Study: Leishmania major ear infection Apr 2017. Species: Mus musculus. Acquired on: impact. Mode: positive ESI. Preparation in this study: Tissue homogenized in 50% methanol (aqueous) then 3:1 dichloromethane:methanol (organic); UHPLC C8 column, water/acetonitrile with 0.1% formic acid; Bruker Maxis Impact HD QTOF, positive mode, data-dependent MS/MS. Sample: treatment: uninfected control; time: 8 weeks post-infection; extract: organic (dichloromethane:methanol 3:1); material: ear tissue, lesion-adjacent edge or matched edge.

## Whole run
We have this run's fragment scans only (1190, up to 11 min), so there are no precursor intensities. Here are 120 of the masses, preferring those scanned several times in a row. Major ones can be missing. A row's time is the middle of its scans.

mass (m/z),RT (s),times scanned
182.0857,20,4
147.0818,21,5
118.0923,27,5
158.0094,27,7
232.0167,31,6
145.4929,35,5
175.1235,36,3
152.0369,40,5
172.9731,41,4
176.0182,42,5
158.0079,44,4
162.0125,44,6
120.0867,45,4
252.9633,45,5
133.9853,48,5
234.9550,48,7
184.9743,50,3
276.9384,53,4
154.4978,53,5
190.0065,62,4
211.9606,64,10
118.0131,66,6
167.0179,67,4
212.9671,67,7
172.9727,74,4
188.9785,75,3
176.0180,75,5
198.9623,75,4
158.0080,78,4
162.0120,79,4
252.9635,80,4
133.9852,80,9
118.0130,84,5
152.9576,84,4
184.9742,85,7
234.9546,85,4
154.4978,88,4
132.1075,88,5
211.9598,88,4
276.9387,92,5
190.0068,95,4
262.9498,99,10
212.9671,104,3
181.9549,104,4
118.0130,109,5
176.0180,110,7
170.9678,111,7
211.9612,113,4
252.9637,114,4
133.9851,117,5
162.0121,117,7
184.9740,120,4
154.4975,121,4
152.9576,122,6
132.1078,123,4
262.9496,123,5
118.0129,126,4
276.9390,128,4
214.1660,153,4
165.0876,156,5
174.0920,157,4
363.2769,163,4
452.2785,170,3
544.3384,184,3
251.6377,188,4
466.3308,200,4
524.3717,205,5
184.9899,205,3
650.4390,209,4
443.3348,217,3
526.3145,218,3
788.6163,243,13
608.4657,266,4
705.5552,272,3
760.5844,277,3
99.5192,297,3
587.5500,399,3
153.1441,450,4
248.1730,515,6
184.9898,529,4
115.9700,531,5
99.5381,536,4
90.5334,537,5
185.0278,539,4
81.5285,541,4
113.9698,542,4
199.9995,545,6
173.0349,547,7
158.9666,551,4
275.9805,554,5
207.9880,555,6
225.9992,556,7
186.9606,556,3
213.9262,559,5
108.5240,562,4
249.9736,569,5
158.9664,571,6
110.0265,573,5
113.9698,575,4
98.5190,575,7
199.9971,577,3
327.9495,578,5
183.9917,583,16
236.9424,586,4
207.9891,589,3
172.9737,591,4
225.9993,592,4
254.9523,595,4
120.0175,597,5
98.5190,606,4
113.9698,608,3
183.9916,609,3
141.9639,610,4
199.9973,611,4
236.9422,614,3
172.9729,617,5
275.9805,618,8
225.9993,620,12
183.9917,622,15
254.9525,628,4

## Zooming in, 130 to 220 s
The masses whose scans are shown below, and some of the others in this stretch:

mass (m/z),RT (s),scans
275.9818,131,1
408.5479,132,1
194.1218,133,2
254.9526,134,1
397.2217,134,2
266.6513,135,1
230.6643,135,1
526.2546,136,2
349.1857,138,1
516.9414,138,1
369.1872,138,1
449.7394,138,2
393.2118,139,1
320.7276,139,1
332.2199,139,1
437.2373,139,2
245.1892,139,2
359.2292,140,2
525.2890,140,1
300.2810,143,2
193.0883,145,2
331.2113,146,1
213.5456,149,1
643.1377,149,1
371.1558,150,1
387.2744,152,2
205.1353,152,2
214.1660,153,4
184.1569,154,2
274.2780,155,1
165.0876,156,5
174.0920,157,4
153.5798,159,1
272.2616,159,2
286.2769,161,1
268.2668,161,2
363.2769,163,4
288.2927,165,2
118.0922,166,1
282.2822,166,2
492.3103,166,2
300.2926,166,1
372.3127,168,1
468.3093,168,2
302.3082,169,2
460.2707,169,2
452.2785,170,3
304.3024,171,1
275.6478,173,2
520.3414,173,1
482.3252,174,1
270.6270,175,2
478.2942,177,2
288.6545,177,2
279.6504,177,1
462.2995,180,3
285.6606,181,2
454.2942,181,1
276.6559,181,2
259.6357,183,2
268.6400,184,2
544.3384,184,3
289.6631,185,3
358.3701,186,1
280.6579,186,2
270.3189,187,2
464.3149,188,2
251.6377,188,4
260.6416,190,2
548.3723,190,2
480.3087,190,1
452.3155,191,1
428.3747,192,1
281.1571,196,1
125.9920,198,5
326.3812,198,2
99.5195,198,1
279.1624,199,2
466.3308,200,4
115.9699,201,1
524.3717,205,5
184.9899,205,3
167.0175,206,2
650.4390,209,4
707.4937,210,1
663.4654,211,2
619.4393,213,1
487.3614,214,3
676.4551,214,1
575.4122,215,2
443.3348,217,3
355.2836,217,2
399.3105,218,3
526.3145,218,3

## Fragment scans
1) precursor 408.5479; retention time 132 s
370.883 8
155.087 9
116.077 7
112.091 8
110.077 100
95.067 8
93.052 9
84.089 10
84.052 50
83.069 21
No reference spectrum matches. No formula scored well.

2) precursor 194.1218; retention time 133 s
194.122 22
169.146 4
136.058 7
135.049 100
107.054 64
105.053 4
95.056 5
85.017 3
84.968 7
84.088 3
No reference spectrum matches. Tentative formulas, best first: C8H20NO2S+, score 0.28. Mass differences fit C3H9N to 135.049.

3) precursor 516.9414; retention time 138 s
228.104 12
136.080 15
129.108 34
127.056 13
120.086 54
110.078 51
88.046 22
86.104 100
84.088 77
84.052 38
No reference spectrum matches. No formula scored well.

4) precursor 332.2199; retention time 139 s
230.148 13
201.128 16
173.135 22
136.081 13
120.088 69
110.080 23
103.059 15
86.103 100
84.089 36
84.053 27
Tentative composition C20H30NO3+. The call may need more than this one scan. Some main peaks are unassigned, so the spectrum may be mixed.

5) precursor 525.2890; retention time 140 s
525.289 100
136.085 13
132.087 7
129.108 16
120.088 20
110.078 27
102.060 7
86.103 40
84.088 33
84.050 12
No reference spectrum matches. No formula scored well.

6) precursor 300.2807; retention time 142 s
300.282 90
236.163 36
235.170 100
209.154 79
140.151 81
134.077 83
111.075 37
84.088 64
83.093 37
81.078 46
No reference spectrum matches. No formula scored well.

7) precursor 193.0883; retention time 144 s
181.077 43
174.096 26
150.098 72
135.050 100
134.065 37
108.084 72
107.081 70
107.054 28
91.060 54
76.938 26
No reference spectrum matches. No formula scored well.

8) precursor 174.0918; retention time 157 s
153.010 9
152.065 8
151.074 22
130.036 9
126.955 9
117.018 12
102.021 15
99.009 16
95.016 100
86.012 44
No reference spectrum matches. No formula scored well.

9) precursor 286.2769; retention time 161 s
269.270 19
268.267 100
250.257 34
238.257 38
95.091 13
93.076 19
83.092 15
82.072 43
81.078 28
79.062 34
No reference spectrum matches. No formula scored well. Mass differences fit H2O to 268.267, 2 H2O to 250.257.

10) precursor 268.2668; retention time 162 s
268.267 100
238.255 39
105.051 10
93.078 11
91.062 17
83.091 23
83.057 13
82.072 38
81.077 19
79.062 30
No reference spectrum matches. No formula scored well.

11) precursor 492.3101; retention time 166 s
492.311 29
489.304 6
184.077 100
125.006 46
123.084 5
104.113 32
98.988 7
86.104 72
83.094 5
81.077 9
A weak lead: LPC 16:2, C24H46NO7P, [M+H]+. Some main peaks are unassigned, so the spectrum may be mixed.

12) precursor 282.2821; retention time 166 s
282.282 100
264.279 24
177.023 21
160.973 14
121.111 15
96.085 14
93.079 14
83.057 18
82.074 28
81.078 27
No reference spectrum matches. No formula scored well.

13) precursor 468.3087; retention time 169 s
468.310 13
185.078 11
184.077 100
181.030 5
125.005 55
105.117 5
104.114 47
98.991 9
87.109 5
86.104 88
Tentative composition C22H47NO7P+.
Fragment ions: 184.077: C12H10NO+; 468.310: C22H47NO7P+ (precursor)

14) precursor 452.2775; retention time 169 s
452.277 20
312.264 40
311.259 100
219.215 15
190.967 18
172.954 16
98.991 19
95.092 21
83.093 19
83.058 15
Tentative composition C21H43NO7P+.

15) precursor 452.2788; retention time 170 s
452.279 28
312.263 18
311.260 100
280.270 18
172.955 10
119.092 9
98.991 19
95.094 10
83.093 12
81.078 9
LPE 16:1, C21H42NO7P, [M+H]+; lysophosphatidylethanolamine by its class-specific fragments. The chain is known only by its carbons and double bonds.
Fragment ions: 311.260: C19H35O3+; 452.279: C21H43NO7P+ (precursor)

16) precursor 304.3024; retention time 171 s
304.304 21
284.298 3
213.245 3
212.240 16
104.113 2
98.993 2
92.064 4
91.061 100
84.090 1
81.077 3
Tentative composition C21H38N+. Some main peaks are unassigned, so the spectrum may be mixed.

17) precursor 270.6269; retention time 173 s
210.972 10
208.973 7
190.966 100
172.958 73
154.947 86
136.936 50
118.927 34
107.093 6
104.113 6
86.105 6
Reads as inorganic or metal-containing ion.

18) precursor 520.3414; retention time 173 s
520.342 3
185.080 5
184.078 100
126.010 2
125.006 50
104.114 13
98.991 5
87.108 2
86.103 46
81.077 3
Tentative composition C26H51NO7P+. The call may need more than this one scan. Some main peaks are unassigned, so the spectrum may be mixed.

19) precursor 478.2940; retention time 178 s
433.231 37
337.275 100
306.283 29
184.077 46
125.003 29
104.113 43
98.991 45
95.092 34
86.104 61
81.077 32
Tentative composition C23H45NO7P+.

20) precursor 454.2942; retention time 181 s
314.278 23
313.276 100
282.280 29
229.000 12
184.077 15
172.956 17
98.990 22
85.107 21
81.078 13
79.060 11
Tentative composition C21H45NO7P+.
Fragment ions: 184.077: C12H10NO+; 282.280: C18H36NO+; 313.276: C19H37O3+

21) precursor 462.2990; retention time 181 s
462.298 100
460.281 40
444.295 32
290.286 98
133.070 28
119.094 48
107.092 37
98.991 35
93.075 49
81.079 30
Tentative composition C23H45NO6P+. This ion alone may not settle the call.

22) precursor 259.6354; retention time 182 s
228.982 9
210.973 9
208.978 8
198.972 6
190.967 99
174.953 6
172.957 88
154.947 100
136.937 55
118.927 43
Reads as inorganic or metal-containing ion.

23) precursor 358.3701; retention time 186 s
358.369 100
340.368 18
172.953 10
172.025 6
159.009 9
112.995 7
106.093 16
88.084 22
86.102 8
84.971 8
Tentative composition C22H48NO2+. This scan alone may not settle the call.

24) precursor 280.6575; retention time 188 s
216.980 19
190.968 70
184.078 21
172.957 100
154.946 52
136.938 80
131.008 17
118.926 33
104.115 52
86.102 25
Reads as inorganic or metal-containing ion. This scan alone may not settle the call.

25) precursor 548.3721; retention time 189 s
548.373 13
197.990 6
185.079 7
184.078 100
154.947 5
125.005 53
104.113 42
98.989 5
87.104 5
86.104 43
A weak lead: LPC 20:2, C28H54NO7P, [M+H]+. Some main peaks are unassigned, so the spectrum may be mixed.

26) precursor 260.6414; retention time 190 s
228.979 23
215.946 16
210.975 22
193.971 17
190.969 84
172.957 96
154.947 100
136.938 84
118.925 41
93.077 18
Reads as inorganic or metal-containing ion. This scan alone may not settle the call.

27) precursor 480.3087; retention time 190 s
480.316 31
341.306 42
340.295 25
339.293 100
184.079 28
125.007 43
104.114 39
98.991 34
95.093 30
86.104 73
Tentative composition C23H47NO7P+.

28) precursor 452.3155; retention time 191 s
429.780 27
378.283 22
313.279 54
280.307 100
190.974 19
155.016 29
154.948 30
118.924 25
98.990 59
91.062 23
Tentative composition C22H47NO6P+. This scan alone may not settle the call.

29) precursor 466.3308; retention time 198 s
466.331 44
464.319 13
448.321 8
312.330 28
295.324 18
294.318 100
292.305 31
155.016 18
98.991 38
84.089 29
A weak lead: LPE O-18:1, C23H48NO6P, [M+H]+.

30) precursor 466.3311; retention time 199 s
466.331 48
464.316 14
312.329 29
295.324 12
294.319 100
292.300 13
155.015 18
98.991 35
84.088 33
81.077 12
Ion C23H49NO6P+, likely [M+H]+ of C23H48NO6P; structure open. Class: Glycerophospholipids.
Fragment ions: 292.300: C20H38N+; 294.319: C20H40N+; 312.329: C20H42NO+; 466.331: C23H49NO6P+ (precursor)

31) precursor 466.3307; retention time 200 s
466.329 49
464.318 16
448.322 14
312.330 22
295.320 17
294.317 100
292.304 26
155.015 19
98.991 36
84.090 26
A weak lead: LPE O-18:1, C23H48NO6P, [M+H]+.
Fragment ions: 294.317: C20H40N+; 312.330: C20H42NO+; 448.322: C23H47NO5P+; 466.329: C23H49NO6P+ (precursor)

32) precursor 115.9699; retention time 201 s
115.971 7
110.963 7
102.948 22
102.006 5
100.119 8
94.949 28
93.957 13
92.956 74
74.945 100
Reads as inorganic or metal-containing ion.

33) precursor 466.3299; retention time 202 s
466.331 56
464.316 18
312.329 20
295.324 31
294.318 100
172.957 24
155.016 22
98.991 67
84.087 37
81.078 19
Probably LPE O-18:1, C23H48NO6P, as [M+H]+.

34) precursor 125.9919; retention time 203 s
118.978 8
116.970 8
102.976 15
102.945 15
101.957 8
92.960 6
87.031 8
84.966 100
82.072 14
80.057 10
Reads as inorganic or metal-containing ion.

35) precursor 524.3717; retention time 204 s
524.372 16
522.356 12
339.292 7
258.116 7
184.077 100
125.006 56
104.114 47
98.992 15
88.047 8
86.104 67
Composition C26H55NO7P+; not identified further. This scan alone may not settle the call. Some main peaks are unassigned, so the spectrum may be mixed.

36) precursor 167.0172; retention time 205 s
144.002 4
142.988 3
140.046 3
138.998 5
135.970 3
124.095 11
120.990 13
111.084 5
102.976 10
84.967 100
Reads as inorganic or metal-containing ion.

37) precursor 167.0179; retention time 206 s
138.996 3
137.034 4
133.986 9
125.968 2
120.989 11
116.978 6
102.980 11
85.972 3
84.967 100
Reads as inorganic or metal-containing ion. This scan alone may not settle the call.

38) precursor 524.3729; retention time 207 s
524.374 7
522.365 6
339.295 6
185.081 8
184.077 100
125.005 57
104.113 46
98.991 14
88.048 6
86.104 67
Composition C26H55NO7P+; not identified further. This scan alone may not settle the call. Some main peaks are unassigned, so the spectrum may be mixed.

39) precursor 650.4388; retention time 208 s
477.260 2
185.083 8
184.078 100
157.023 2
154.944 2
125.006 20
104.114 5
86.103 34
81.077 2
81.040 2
Tentative composition C33H65NO9P+. This scan alone may not settle the call. Some main peaks are unassigned, so the spectrum may be mixed.

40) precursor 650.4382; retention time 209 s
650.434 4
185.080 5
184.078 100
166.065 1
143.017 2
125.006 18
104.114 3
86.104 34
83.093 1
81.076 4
Tentative composition C33H65NO9P+.
Fragment ions: 184.078: C12H10NO+

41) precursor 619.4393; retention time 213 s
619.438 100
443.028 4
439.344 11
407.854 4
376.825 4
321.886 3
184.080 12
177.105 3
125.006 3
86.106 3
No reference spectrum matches. No formula scored well.

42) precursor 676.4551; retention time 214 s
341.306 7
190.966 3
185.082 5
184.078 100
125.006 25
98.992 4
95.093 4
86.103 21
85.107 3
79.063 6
Tentative composition C35H67NO9P+.
Fragment ions: 184.078: C12H10NO+; 341.306: C21H41O3+

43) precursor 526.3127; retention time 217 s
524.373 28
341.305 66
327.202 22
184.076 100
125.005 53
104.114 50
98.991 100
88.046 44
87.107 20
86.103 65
Tentative composition C24H49NO9P+. Some main peaks are unassigned, so the spectrum may be mixed.

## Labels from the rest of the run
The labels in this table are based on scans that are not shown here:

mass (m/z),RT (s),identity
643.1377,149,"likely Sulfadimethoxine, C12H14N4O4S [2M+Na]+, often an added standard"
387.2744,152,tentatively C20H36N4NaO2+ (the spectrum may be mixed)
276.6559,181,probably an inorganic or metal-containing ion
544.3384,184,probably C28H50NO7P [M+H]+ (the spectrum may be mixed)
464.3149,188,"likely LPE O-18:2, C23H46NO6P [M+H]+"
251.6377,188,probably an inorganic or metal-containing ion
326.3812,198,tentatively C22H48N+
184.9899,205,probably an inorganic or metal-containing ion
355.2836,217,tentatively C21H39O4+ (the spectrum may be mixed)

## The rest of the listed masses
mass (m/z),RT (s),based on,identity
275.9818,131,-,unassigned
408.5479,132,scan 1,unassigned
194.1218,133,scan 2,unassigned
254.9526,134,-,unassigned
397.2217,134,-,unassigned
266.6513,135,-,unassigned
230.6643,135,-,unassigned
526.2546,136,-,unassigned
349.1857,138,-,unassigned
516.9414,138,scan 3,unassigned
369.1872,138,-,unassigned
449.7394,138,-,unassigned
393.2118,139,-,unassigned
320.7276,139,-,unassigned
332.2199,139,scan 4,tentatively C20H30NO3+ (the spectrum may be mixed)
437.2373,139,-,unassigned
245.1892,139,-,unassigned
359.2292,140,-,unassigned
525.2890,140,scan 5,unassigned
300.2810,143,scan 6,unassigned
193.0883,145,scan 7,unassigned
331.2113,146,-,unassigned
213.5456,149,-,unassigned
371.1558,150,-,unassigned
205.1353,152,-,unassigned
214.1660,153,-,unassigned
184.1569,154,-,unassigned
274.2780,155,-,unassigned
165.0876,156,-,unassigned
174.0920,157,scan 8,unassigned
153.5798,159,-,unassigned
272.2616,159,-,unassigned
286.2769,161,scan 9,unassigned
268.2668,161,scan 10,unassigned
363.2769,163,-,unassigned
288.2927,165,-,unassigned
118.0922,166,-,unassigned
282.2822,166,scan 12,unassigned
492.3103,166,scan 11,"tentatively LPC 16:2, C24H46NO7P [M+H]+ (the spectrum may be mixed)"
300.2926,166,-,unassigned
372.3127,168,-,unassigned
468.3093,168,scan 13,tentatively C22H47NO7P+
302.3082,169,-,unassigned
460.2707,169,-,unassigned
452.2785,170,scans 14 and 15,"LPE 16:1, C21H42NO7P [M+H]+"
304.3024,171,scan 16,tentatively C21H38N+ (the spectrum may be mixed)
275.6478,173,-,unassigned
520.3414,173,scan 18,tentatively C26H51NO7P+ (the spectrum may be mixed)
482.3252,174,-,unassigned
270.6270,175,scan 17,probably an inorganic or metal-containing ion
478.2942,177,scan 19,tentatively C23H45NO7P+
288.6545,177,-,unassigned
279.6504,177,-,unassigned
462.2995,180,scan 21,tentatively C23H45NO6P+
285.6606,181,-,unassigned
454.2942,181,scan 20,tentatively C21H45NO7P+
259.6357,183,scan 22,probably an inorganic or metal-containing ion
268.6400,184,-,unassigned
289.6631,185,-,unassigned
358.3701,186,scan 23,tentatively C22H48NO2+
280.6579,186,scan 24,probably an inorganic or metal-containing ion
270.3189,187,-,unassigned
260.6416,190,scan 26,probably an inorganic or metal-containing ion
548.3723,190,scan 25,"tentatively LPC 20:2, C28H54NO7P [M+H]+ (the spectrum may be mixed)"
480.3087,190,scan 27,tentatively C23H47NO7P+
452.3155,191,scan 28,tentatively C22H47NO6P+
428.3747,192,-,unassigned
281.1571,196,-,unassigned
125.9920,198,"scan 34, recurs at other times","probably an inorganic or metal-containing ion (perhaps background, or a peak's tail)"
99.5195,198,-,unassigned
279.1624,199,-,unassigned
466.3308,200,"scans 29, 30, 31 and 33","likely LPE O-18:1, C23H48NO6P [M+H]+"
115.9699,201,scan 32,probably an inorganic or metal-containing ion
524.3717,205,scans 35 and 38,probably C26H55NO7P+ (the spectrum may be mixed)
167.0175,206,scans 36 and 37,probably an inorganic or metal-containing ion
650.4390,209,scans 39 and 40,tentatively C33H65NO9P+ (the spectrum may be mixed)
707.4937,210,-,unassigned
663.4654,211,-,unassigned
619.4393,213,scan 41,unassigned
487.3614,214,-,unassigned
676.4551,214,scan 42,tentatively C35H67NO9P+
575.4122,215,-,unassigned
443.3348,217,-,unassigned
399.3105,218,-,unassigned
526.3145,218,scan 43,tentatively C24H49NO9P+ (the spectrum may be mixed)